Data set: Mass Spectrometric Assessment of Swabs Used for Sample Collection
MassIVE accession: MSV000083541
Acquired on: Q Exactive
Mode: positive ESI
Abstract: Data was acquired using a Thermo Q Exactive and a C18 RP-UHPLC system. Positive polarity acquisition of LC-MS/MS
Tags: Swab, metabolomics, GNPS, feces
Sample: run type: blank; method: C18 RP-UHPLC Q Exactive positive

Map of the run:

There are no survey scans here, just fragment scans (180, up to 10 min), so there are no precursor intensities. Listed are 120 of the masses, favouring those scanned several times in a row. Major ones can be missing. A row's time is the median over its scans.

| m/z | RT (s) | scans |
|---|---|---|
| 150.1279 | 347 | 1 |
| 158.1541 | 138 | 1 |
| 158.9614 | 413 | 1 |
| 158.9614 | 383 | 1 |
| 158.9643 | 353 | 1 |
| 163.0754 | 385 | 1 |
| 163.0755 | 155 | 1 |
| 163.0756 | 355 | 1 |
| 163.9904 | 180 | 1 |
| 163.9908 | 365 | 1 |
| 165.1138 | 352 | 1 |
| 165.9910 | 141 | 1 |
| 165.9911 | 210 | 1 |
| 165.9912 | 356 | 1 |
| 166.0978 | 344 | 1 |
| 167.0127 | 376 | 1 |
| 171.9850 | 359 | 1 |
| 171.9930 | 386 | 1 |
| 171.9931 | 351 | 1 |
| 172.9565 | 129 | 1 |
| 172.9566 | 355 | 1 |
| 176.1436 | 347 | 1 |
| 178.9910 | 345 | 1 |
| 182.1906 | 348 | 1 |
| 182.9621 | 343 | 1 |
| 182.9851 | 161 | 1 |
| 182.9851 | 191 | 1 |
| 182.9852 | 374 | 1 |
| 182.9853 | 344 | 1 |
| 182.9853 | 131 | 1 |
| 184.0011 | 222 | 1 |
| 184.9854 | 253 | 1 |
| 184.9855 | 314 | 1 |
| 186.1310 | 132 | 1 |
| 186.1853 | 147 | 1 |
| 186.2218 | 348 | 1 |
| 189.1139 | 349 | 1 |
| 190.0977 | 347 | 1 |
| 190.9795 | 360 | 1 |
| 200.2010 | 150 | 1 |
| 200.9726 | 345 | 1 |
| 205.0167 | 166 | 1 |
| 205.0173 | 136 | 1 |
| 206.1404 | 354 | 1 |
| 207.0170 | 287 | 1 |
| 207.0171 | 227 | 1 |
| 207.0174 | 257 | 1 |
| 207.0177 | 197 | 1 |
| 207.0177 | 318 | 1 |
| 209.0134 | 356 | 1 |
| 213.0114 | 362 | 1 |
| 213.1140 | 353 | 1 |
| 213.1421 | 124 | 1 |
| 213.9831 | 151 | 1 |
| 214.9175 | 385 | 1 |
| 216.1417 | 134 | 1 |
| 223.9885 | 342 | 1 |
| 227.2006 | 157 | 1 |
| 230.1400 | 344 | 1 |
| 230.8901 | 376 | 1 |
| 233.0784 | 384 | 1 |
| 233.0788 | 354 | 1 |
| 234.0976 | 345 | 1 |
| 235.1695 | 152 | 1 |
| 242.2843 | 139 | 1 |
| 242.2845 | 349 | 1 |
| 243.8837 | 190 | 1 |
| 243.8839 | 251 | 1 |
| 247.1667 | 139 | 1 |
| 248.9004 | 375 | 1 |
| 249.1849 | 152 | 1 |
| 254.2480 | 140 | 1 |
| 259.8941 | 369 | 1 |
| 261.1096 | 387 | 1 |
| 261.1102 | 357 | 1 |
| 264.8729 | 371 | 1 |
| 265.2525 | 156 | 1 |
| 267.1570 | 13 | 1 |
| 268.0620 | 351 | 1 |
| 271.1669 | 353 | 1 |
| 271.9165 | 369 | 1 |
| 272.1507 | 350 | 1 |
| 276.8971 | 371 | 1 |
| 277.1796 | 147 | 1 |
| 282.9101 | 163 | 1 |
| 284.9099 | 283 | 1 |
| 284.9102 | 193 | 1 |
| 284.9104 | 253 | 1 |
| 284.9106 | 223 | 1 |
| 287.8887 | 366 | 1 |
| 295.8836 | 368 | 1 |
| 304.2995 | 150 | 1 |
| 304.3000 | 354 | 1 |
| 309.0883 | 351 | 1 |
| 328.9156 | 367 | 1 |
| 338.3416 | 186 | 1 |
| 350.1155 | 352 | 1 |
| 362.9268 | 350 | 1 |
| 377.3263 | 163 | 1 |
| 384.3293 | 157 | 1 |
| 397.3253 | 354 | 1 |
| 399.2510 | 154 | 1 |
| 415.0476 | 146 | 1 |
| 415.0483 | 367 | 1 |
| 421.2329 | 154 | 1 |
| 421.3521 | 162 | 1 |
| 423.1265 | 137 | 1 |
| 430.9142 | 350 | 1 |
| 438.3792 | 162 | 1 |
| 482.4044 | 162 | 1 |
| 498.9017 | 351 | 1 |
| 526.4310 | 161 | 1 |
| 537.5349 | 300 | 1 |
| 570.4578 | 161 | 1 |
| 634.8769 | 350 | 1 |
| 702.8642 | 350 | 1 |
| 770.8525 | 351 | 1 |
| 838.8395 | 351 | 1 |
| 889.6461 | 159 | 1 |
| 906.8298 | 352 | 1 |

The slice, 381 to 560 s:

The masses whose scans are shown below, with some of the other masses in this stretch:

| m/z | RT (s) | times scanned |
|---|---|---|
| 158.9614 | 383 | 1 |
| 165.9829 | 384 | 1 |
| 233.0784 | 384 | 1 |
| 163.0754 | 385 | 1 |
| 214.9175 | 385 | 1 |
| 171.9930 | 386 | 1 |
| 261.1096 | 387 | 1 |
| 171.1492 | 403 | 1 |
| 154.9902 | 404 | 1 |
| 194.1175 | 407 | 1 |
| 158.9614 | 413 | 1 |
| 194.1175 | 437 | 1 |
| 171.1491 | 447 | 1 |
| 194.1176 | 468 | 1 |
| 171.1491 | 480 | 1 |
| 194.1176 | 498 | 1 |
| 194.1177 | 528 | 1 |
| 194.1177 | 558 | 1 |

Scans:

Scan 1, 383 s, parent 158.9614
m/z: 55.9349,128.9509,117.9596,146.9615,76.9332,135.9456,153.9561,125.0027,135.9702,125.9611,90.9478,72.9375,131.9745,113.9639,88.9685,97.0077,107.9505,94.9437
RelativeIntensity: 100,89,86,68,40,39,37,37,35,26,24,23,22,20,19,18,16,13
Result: Likely salt cluster ion.

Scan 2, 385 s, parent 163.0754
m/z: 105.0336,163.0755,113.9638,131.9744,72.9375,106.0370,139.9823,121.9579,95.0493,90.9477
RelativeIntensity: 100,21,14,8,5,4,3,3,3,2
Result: Ion formula C10H11O2+; adduct and structure open.
Peaks: 163.0755 = precursor; 105.0336 = C7H5O+ loss of C3H6O

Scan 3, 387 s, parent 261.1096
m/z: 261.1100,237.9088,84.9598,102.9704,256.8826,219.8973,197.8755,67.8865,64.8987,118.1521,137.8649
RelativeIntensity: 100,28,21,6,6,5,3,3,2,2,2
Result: Likely inorganic or metal-containing ion.

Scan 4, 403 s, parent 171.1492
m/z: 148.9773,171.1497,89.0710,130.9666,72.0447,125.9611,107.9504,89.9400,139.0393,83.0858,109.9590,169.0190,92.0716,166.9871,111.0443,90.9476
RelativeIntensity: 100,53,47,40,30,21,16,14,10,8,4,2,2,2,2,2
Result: Tentative composition C9H19N2O+. Some main peaks are unassigned, so the spectrum may be mixed.

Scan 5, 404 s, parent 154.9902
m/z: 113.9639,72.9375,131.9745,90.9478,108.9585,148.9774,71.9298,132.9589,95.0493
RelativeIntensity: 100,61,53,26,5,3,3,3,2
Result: Likely inorganic or metal-containing ion.

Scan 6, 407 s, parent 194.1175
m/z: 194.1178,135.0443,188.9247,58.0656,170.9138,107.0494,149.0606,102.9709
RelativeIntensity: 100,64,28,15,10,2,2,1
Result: Tentatively (4-carboxyphenyl)methyl-trimethylazanium, C[N+](C)(C)Cc1ccc(C(=O)O)cc1 or a related isomer (C11H16NO2, [M]+). Class: Benzene and substituted derivatives.
Peaks: 194.1178 = precursor; 135.0443 = C8H7O2+ loss of C3H9N; 58.0656 = C3H8N+
Ranked candidates for C11H16NO2 [M]+: 39% (4-carboxyphenyl)methyl-trimethylazanium, C[N+](C)(C)Cc1ccc(C(=O)O)cc1; 3% (3-carboxyphenyl)methyl-trimethylazanium, C[N+](C)(C)Cc1cccc(C(=O)O)c1; 58% something else

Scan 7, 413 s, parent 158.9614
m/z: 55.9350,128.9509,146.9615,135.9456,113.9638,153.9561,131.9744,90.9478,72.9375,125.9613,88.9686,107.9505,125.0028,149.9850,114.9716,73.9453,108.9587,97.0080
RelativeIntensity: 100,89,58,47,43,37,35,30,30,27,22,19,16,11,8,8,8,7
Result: Likely salt cluster ion.

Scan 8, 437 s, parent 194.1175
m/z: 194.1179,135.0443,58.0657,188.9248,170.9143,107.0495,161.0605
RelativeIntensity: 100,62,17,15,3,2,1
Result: Tentatively (4-carboxyphenyl)methyl-trimethylazanium, C[N+](C)(C)Cc1ccc(C(=O)O)cc1 or a related isomer (C11H16NO2, [M]+). Class: Benzene and substituted derivatives.
Peaks: 194.1179 = precursor; 135.0443 = C8H7O2+ loss of C3H9N; 58.0657 = C3H8N+
Ranked candidates for C11H16NO2 [M]+: 39% (4-carboxyphenyl)methyl-trimethylazanium, C[N+](C)(C)Cc1ccc(C(=O)O)cc1; 3% (3-carboxyphenyl)methyl-trimethylazanium, C[N+](C)(C)Cc1cccc(C(=O)O)c1; 58% something else

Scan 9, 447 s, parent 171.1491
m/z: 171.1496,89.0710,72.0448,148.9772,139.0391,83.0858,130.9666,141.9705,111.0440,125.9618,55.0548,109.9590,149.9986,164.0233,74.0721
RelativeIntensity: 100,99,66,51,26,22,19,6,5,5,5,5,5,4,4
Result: Likely formula C9H18N2O ([M+H]+, ion C9H19N2O+).
Peaks: 171.1496 = precursor; 89.0710 = C3H9N2O+ loss of C6H10; 83.0858 = C6H11+ loss of C3H8N2O; 72.0448 = C3H6NO+ loss of C6H13N; 55.0548 = C4H7+
Ranked candidates for C9H18N2O [M+H]+: 30% 3-Cyclohexyl-1,1-dimethylurea, CN(C)C(=O)NC1CCCCC1; 3% N,N,4,4,6-pentamethyl-5,6-dihydro-1,3-oxazin-2-amine, CC1CC(C)(C)N=C(N(C)C)O1; 67% something else

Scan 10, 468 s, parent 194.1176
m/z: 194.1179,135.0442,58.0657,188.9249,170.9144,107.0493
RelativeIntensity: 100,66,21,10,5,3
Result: Tentatively (4-carboxyphenyl)methyl-trimethylazanium, C[N+](C)(C)Cc1ccc(C(=O)O)cc1 or a related isomer (C11H16NO2, [M]+).
Peaks: 194.1179 = precursor; 135.0442 = C8H7O2+ loss of C3H9N; 107.0493 = C7H7O+ loss of C4H9NO; 58.0657 = C3H8N+
Ranked candidates for C11H16NO2 [M]+: 39% (4-carboxyphenyl)methyl-trimethylazanium, C[N+](C)(C)Cc1ccc(C(=O)O)cc1; 3% (3-carboxyphenyl)methyl-trimethylazanium, C[N+](C)(C)Cc1cccc(C(=O)O)c1; 58% something else

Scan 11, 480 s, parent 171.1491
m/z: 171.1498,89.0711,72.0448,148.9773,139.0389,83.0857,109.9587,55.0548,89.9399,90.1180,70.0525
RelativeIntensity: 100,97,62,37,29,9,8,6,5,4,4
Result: Likely formula C9H18N2O ([M+H]+, ion C9H19N2O+).
Peaks: 171.1498 = precursor; 89.0711 = C3H9N2O+ loss of C6H10; 83.0857 = C6H11+ loss of C3H8N2O; 72.0448 = C3H6NO+ loss of C6H13N; 55.0548 = C4H7+
Ranked candidates for C9H18N2O [M+H]+: 27% 3-Cyclohexyl-1,1-dimethylurea, CN(C)C(=O)NC1CCCCC1; 73% something else

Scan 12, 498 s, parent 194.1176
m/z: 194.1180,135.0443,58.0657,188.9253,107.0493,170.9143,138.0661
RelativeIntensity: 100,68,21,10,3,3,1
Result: Tentatively (4-carboxyphenyl)methyl-trimethylazanium, C[N+](C)(C)Cc1ccc(C(=O)O)cc1 or a related isomer (C11H16NO2, [M]+).
Peaks: 194.1180 = precursor; 135.0443 = C8H7O2+ loss of C3H9N; 107.0493 = C7H7O+ loss of C4H9NO; 58.0657 = C3H8N+
Ranked candidates for C11H16NO2 [M]+: 48% (4-carboxyphenyl)methyl-trimethylazanium, C[N+](C)(C)Cc1ccc(C(=O)O)cc1; 6% (3-carboxyphenyl)methyl-trimethylazanium, C[N+](C)(C)Cc1cccc(C(=O)O)c1; 46% something else

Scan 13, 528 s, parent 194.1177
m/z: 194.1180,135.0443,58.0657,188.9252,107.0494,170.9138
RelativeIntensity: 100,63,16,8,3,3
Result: Tentatively (4-carboxyphenyl)methyl-trimethylazanium, C[N+](C)(C)Cc1ccc(C(=O)O)cc1 or a related isomer (C11H16NO2, [M]+).
Peaks: 194.1180 = precursor; 135.0443 = C8H7O2+ loss of C3H9N; 107.0494 = C7H7O+ loss of C4H9NO; 58.0657 = C3H8N+
Ranked candidates for C11H16NO2 [M]+: 48% (4-carboxyphenyl)methyl-trimethylazanium, C[N+](C)(C)Cc1ccc(C(=O)O)cc1; 6% (3-carboxyphenyl)methyl-trimethylazanium, C[N+](C)(C)Cc1cccc(C(=O)O)c1; 46% something else

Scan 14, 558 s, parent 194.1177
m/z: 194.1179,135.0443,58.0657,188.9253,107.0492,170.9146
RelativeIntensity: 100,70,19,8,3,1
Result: Tentatively (4-carboxyphenyl)methyl-trimethylazanium, C[N+](C)(C)Cc1ccc(C(=O)O)cc1 or a related isomer (C11H16NO2, [M]+).
Peaks: 194.1179 = precursor; 135.0443 = C8H7O2+ loss of C3H9N; 107.0492 = C7H7O+ loss of C4H9NO; 58.0657 = C3H8N+
Ranked candidates for C11H16NO2 [M]+: 48% (4-carboxyphenyl)methyl-trimethylazanium, C[N+](C)(C)Cc1ccc(C(=O)O)cc1; 6% (3-carboxyphenyl)methyl-trimethylazanium, C[N+](C)(C)Cc1cccc(C(=O)O)c1; 46% something else

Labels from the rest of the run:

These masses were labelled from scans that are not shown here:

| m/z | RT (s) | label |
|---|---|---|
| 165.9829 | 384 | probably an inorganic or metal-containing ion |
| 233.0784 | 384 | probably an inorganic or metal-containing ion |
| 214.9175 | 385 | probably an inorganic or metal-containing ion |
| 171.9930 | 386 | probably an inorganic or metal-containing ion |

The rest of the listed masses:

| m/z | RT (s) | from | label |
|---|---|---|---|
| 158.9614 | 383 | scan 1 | probably a salt cluster ion |
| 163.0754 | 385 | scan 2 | C10H11O2+ |
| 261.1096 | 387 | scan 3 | probably an inorganic or metal-containing ion |
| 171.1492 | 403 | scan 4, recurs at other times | tentatively C9H19N2O+ (the spectrum may be mixed) (perhaps background, or a peak's tail) |
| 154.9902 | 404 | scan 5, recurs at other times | probably an inorganic or metal-containing ion (perhaps background, or a peak's tail) |
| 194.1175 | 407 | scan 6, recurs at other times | tentatively (4-carboxyphenyl)methyl-trimethylazanium or an isomer, C11H16NO2 [M]+, usually a lab contaminant (perhaps background, or a peak's tail) |
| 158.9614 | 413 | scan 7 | probably a salt cluster ion |
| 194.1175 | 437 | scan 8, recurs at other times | tentatively (4-carboxyphenyl)methyl-trimethylazanium or an isomer, C11H16NO2 [M]+, usually a lab contaminant (perhaps background, or a peak's tail) |
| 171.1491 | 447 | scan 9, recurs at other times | probably C9H18N2O [M+H]+ (perhaps background, or a peak's tail) |
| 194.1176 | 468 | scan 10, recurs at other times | tentatively (4-carboxyphenyl)methyl-trimethylazanium or an isomer, C11H16NO2 [M]+, usually a lab contaminant (perhaps background, or a peak's tail) |
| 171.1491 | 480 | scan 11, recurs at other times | probably C9H18N2O [M+H]+ (perhaps background, or a peak's tail) |
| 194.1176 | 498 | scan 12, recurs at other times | tentatively (4-carboxyphenyl)methyl-trimethylazanium or an isomer, C11H16NO2 [M]+, usually a lab contaminant (perhaps background, or a peak's tail) |
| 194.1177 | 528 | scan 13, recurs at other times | tentatively (4-carboxyphenyl)methyl-trimethylazanium or an isomer, C11H16NO2 [M]+, usually a lab contaminant (perhaps background, or a peak's tail) |
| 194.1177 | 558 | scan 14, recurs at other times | tentatively (4-carboxyphenyl)methyl-trimethylazanium or an isomer, C11H16NO2 [M]+, usually a lab contaminant (perhaps background, or a peak's tail) |